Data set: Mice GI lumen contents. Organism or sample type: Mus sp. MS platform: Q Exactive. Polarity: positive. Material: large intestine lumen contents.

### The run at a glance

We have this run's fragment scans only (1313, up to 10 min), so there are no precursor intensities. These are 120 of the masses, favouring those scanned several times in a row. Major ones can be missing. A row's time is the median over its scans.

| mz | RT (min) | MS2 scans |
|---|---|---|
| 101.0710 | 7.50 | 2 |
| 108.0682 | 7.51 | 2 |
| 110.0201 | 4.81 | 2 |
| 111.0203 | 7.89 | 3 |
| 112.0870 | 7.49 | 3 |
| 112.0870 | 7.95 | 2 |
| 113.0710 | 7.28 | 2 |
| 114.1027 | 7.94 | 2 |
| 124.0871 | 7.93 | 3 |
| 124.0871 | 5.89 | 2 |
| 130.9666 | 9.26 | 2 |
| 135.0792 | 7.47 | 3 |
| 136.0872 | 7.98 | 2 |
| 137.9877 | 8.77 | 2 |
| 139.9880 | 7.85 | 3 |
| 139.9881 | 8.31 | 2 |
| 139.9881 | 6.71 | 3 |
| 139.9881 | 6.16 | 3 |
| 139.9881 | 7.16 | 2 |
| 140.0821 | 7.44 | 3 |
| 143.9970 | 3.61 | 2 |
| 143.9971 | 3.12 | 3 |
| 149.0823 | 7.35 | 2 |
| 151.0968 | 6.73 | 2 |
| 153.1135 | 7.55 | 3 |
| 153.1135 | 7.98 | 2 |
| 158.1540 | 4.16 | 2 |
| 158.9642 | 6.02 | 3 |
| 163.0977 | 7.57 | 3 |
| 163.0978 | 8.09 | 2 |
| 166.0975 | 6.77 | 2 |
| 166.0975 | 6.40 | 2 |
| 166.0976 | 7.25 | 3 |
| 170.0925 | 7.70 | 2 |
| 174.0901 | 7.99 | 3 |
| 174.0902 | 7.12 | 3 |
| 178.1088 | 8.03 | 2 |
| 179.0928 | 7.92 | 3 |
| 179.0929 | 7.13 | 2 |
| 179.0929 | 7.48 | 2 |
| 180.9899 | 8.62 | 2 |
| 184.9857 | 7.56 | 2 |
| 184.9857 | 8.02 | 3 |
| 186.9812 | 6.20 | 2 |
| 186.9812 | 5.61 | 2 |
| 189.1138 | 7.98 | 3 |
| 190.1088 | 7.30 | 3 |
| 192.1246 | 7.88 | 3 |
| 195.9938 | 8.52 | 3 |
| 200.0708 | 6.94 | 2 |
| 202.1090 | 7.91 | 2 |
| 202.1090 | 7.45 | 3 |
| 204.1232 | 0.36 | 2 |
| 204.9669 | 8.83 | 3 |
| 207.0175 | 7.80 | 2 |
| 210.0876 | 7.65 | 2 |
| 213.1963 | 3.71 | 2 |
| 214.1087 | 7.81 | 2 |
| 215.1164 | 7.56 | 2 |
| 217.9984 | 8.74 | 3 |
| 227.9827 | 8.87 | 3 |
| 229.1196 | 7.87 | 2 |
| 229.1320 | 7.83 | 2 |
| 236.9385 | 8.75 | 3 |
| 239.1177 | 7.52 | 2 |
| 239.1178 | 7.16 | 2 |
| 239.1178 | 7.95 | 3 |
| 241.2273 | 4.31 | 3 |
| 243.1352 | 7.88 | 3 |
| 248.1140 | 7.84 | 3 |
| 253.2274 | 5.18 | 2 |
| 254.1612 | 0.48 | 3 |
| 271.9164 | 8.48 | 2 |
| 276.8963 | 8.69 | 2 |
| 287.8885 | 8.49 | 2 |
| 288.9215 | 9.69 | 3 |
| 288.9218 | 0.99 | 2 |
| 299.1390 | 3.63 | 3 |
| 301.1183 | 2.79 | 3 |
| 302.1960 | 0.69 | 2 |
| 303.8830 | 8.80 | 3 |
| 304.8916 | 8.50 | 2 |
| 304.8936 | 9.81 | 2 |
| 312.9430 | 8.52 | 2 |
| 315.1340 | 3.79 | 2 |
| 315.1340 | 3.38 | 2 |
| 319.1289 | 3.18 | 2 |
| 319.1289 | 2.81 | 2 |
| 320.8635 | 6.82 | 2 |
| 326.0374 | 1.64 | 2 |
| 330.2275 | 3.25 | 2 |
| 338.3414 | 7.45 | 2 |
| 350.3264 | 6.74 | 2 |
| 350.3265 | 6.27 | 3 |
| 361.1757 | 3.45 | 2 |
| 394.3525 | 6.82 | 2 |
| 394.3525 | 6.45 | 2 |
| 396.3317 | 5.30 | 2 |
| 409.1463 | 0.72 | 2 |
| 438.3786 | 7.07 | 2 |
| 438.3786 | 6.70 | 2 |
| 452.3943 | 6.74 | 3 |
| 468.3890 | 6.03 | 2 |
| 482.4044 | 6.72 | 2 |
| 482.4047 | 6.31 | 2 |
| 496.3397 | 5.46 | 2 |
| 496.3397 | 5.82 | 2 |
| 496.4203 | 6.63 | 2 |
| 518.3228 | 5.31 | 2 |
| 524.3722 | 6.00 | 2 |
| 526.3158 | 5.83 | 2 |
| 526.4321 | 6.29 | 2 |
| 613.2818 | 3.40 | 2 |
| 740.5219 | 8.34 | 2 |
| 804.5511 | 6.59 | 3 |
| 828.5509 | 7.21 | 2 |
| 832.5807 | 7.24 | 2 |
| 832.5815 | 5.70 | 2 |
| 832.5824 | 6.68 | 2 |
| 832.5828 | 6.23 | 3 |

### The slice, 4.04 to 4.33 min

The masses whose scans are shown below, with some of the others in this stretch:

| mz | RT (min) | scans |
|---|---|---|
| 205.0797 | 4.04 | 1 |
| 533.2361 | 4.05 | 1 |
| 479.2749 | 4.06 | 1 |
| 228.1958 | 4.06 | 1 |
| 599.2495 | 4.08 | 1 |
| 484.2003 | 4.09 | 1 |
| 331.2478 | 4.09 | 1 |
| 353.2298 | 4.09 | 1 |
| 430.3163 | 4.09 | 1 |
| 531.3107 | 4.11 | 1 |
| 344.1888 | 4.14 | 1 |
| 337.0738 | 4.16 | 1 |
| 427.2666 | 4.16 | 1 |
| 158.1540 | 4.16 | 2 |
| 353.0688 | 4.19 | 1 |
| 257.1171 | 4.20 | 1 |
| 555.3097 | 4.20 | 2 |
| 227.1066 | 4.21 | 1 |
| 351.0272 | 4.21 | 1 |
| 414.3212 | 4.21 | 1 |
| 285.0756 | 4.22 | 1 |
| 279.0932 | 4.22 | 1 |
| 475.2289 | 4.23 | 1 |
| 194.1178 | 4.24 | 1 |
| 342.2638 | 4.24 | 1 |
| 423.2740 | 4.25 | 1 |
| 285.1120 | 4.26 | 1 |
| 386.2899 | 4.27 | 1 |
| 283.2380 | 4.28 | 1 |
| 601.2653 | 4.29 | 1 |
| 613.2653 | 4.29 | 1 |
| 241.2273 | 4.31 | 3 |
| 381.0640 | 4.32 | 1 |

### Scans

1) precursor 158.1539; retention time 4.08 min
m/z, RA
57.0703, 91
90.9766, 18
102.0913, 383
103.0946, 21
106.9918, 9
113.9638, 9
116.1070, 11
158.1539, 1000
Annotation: Fragment formulas: 102.0913 C5H12NO+, 57.0703 C4H9+. Likely formula C9H19NO ([M+H]+, ion C9H20NO+). (p = 0.97)

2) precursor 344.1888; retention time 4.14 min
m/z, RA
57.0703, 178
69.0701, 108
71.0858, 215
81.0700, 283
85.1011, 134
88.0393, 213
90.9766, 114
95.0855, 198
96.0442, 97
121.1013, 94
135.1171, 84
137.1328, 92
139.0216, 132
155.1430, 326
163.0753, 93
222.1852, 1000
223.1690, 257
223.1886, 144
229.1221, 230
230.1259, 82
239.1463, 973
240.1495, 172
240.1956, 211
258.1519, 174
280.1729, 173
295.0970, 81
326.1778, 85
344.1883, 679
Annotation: Likely formula C17H29NO4S ([M+H]+, ion C17H30NO4S+). (p = 0.76) Class: Carboxylic acids and derivatives.

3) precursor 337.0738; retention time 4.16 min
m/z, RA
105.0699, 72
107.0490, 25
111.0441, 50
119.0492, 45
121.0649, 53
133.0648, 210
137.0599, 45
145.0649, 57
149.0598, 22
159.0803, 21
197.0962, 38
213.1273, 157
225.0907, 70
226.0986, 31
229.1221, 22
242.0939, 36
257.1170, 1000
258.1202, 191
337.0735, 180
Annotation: Losses from the precursor: SO3 to 257.1170. Small ions: 121.0649 C8H9O+, 105.0699 C8H9+. Candidate ion formulas, none certain: C16H17O6S+, score 0.82. If right, neutral C16H16O6S, [M+H]+. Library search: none.

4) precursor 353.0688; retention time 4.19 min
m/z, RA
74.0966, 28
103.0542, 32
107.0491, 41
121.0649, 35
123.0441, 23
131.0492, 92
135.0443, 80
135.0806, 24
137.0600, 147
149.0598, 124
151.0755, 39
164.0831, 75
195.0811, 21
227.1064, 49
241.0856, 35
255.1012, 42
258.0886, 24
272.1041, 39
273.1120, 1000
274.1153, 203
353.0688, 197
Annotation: Peaks explained: 273.1120 C16H17O4+, 149.0598 C9H9O2+, 137.0600 C8H9O2+. Likely formula C16H16O7S ([M+H]+, ion C16H17O7S+). (p = 0.97) Class: Stilbenes.

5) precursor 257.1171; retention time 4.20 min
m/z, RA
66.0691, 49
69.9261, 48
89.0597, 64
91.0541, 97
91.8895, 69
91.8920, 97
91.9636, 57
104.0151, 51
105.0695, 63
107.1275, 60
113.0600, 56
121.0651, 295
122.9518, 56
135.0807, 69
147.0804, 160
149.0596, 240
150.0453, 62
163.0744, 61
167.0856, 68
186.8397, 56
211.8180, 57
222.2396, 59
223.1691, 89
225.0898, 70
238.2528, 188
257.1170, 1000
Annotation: Losses from the precursor: CH4O to 225.0898. Composition C16H17O3+; not identified further.

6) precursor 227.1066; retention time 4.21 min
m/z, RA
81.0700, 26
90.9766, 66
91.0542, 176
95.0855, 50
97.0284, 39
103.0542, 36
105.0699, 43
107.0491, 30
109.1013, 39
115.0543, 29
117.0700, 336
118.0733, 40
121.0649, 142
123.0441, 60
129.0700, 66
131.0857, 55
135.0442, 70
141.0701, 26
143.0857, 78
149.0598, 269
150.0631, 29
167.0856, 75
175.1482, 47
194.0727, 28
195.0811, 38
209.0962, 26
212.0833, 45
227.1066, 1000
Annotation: Peaks explained: 167.0856 C13H11+, 149.0598 C9H9O2+, 143.0857 C11H11+, 121.0649 C8H9O+, 117.0700 C9H9+, 91.0542 C7H7+. Composition C15H15O2+; not identified further. (p = 1.00)

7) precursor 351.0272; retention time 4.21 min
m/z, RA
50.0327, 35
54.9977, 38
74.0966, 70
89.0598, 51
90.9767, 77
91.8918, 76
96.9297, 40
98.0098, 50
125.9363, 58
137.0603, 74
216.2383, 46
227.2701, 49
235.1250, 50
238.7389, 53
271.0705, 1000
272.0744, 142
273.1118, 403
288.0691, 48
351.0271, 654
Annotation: Losses from the precursor: SO3 to 271.0705. Small ions: 137.0603 C8H9O2+, 89.0598 C4H9O2+, 74.0966 C4H12N+. Formula: undetermined. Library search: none.

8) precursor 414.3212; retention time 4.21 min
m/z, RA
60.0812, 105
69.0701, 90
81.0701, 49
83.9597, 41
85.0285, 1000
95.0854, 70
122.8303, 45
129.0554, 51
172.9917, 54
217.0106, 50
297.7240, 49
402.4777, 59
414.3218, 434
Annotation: Lipid: CAR 16:1;O (C23H43NO5, [M+H]+).

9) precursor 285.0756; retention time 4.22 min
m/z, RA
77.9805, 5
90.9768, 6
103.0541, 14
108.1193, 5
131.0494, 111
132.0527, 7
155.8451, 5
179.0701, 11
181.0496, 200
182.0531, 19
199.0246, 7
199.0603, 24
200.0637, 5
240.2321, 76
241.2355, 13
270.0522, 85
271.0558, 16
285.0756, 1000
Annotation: Likely formula C16H12O5 ([M+H]+, ion C16H13O5+). (p = 0.73).
Possible structures for C16H12O5 [M+H]+ (probability): Genkwanin, COc1cc(O)c2c(=O)cc(-c3ccc(O)cc3)oc2c1, p=6%; Acacetin, COc1ccc(-c2cc(=O)c3c(O)cc(O)cc3o2)cc1, p=4%; biochanin A, COc1ccc(-c2coc3cc(O)cc(O)c3c2=O)cc1, p=4%; none of these, p=86%

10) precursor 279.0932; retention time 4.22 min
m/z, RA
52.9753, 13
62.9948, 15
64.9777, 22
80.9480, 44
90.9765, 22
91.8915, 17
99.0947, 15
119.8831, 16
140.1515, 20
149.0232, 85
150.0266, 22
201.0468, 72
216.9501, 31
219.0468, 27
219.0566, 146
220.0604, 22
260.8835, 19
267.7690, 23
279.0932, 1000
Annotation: Losses from the precursor: C6H6 to 201.0468. Tentative composition C18H16OP+.

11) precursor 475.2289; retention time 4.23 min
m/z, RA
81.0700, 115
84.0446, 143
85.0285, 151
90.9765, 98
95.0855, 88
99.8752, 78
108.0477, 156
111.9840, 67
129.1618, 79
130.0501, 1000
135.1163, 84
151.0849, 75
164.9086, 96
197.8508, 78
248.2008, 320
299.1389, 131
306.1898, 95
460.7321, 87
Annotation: Tentative composition C21H35N2O10+. (p = 0.65).
Possible structures for C21H34N2O10 [M+H]+ (probability): O=C(O)CCC(NC(=O)CCCCCCCCCC(=O)NC(CCC(=O)O)C(=O)O)C(=O)O, p=13%; none of these, p=87%

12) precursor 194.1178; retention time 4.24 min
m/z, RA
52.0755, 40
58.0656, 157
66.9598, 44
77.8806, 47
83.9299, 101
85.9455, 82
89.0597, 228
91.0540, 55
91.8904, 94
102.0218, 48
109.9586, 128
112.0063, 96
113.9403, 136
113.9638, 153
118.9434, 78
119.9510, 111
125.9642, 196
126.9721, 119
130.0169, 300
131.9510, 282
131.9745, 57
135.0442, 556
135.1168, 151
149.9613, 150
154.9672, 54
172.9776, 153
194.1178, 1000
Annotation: Losses from the precursor: C3H9N to 135.0442. Tentative composition C11H16NO2+. A better scan would help confirm this.

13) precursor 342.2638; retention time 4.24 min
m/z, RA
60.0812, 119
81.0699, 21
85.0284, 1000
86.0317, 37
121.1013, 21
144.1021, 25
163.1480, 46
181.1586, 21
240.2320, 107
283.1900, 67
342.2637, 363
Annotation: CAR 12:1, C19H35NO4, [M+H]+; acylcarnitine by its class-specific fragments.

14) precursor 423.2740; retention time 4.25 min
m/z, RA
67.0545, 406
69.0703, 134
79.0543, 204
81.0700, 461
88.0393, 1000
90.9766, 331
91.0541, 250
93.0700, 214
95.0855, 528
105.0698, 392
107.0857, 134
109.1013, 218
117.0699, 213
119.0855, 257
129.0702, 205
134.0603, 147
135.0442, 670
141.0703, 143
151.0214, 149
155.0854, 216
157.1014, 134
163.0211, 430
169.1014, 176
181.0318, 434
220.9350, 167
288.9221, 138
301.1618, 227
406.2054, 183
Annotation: Tentative composition C24H39O6+. (p = 0.55)

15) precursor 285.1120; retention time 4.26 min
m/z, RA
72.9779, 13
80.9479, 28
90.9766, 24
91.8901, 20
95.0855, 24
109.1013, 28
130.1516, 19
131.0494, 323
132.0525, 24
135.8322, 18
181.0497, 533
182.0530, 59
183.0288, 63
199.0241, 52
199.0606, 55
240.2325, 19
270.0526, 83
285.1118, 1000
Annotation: Tentative composition C17H17O4+. A better scan would help confirm this. (p = 0.69).
Possible structures for C17H16O4 [M+H]+ (probability): Flavokawain b, COc1cc(O)c(C(=O)C=Cc2ccccc2)c(OC)c1, p=8%; Alpinetin Methyl Ether, COc1cc(OC)c2c(c1)OC(c1ccccc1)CC2=O, p=3%; 2',4'-dihydroxy-3'-methyl-6'-methoxychalcone, COc1cc(O)c(C)c(O)c1C(=O)C=Cc1ccccc1, p=3%; none of these, p=86%

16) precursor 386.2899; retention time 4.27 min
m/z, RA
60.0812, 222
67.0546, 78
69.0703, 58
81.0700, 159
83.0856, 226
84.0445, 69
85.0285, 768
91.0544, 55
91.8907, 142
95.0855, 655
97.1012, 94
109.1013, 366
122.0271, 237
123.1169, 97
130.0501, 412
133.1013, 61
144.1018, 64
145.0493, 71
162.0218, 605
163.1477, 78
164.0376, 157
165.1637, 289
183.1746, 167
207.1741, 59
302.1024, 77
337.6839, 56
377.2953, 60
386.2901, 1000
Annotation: Lipid: CAR 14:1;O (C21H39NO5, [M+H]+).

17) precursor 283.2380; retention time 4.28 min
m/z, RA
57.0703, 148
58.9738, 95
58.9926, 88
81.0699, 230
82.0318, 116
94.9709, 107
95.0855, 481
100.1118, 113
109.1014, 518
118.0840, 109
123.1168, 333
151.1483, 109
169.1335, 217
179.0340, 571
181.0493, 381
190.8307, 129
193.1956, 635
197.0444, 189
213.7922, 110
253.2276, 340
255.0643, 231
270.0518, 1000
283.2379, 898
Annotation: Losses from the precursor: CH2O to 253.2276. Likely formula C16H30N2O2 ([M+H]+, ion C16H31N2O2+). A better scan would help confirm this. (p = 0.80)

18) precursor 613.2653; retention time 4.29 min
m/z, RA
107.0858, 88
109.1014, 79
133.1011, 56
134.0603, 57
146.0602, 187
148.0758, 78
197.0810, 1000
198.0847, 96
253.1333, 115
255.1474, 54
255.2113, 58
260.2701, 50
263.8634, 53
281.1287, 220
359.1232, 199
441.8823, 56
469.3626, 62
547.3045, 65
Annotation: Small ions: 133.1011 C10H13+, 109.1014 C8H13+, 107.0858 C8H11+. Candidate ion formulas, none certain: C34H37N4O7+, score 0.08. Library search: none.

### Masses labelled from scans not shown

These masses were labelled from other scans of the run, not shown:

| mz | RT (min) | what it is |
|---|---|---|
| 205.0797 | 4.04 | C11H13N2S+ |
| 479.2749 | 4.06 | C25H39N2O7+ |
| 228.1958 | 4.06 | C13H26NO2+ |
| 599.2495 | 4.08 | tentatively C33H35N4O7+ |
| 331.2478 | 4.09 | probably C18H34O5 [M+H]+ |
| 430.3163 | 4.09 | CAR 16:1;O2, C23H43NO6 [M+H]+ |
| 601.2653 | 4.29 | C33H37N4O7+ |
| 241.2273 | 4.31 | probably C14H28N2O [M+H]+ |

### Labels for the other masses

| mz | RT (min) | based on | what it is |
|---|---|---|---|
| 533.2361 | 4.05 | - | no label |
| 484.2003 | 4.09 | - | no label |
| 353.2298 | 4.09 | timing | probably [M+Na]+ of the molecule that gives 331.2478 (C18H34O5) |
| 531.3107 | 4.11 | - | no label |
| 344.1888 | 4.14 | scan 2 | probably C17H29NO4S [M+H]+ |
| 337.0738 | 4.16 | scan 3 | no label |
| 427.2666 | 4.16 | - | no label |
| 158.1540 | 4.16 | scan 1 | probably C9H19NO [M+H]+ |
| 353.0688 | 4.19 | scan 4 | probably C16H16O7S [M+H]+ |
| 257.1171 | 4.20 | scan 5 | probably C16H17O3+ |
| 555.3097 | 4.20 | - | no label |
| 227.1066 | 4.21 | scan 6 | C15H15O2+ |
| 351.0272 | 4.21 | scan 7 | no label |
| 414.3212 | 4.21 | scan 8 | CAR 16:1;O, C23H43NO5 [M+H]+ |
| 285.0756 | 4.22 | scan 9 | probably C16H12O5 [M+H]+ |
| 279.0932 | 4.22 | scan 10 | tentatively C18H16OP+ |
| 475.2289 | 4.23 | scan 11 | tentatively C21H35N2O10+ |
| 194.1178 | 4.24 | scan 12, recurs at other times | tentatively C11H16NO2+ (perhaps background, or a peak's tail) |
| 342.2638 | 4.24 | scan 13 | CAR 12:1, C19H35NO4 [M+H]+ |
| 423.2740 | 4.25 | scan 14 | tentatively C24H39O6+ |
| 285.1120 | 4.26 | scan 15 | tentatively C17H17O4+ |
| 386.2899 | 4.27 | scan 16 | CAR 14:1;O, C21H39NO5 [M+H]+ |
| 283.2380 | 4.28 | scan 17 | probably C16H30N2O2 [M+H]+ |
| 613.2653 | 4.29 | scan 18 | no label |
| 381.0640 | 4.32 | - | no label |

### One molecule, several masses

- At 4.09 min, 2 masses probably come from one molecule, C18H34O5: 331.2478 [M+H]+ and 353.2298 [M+Na]+.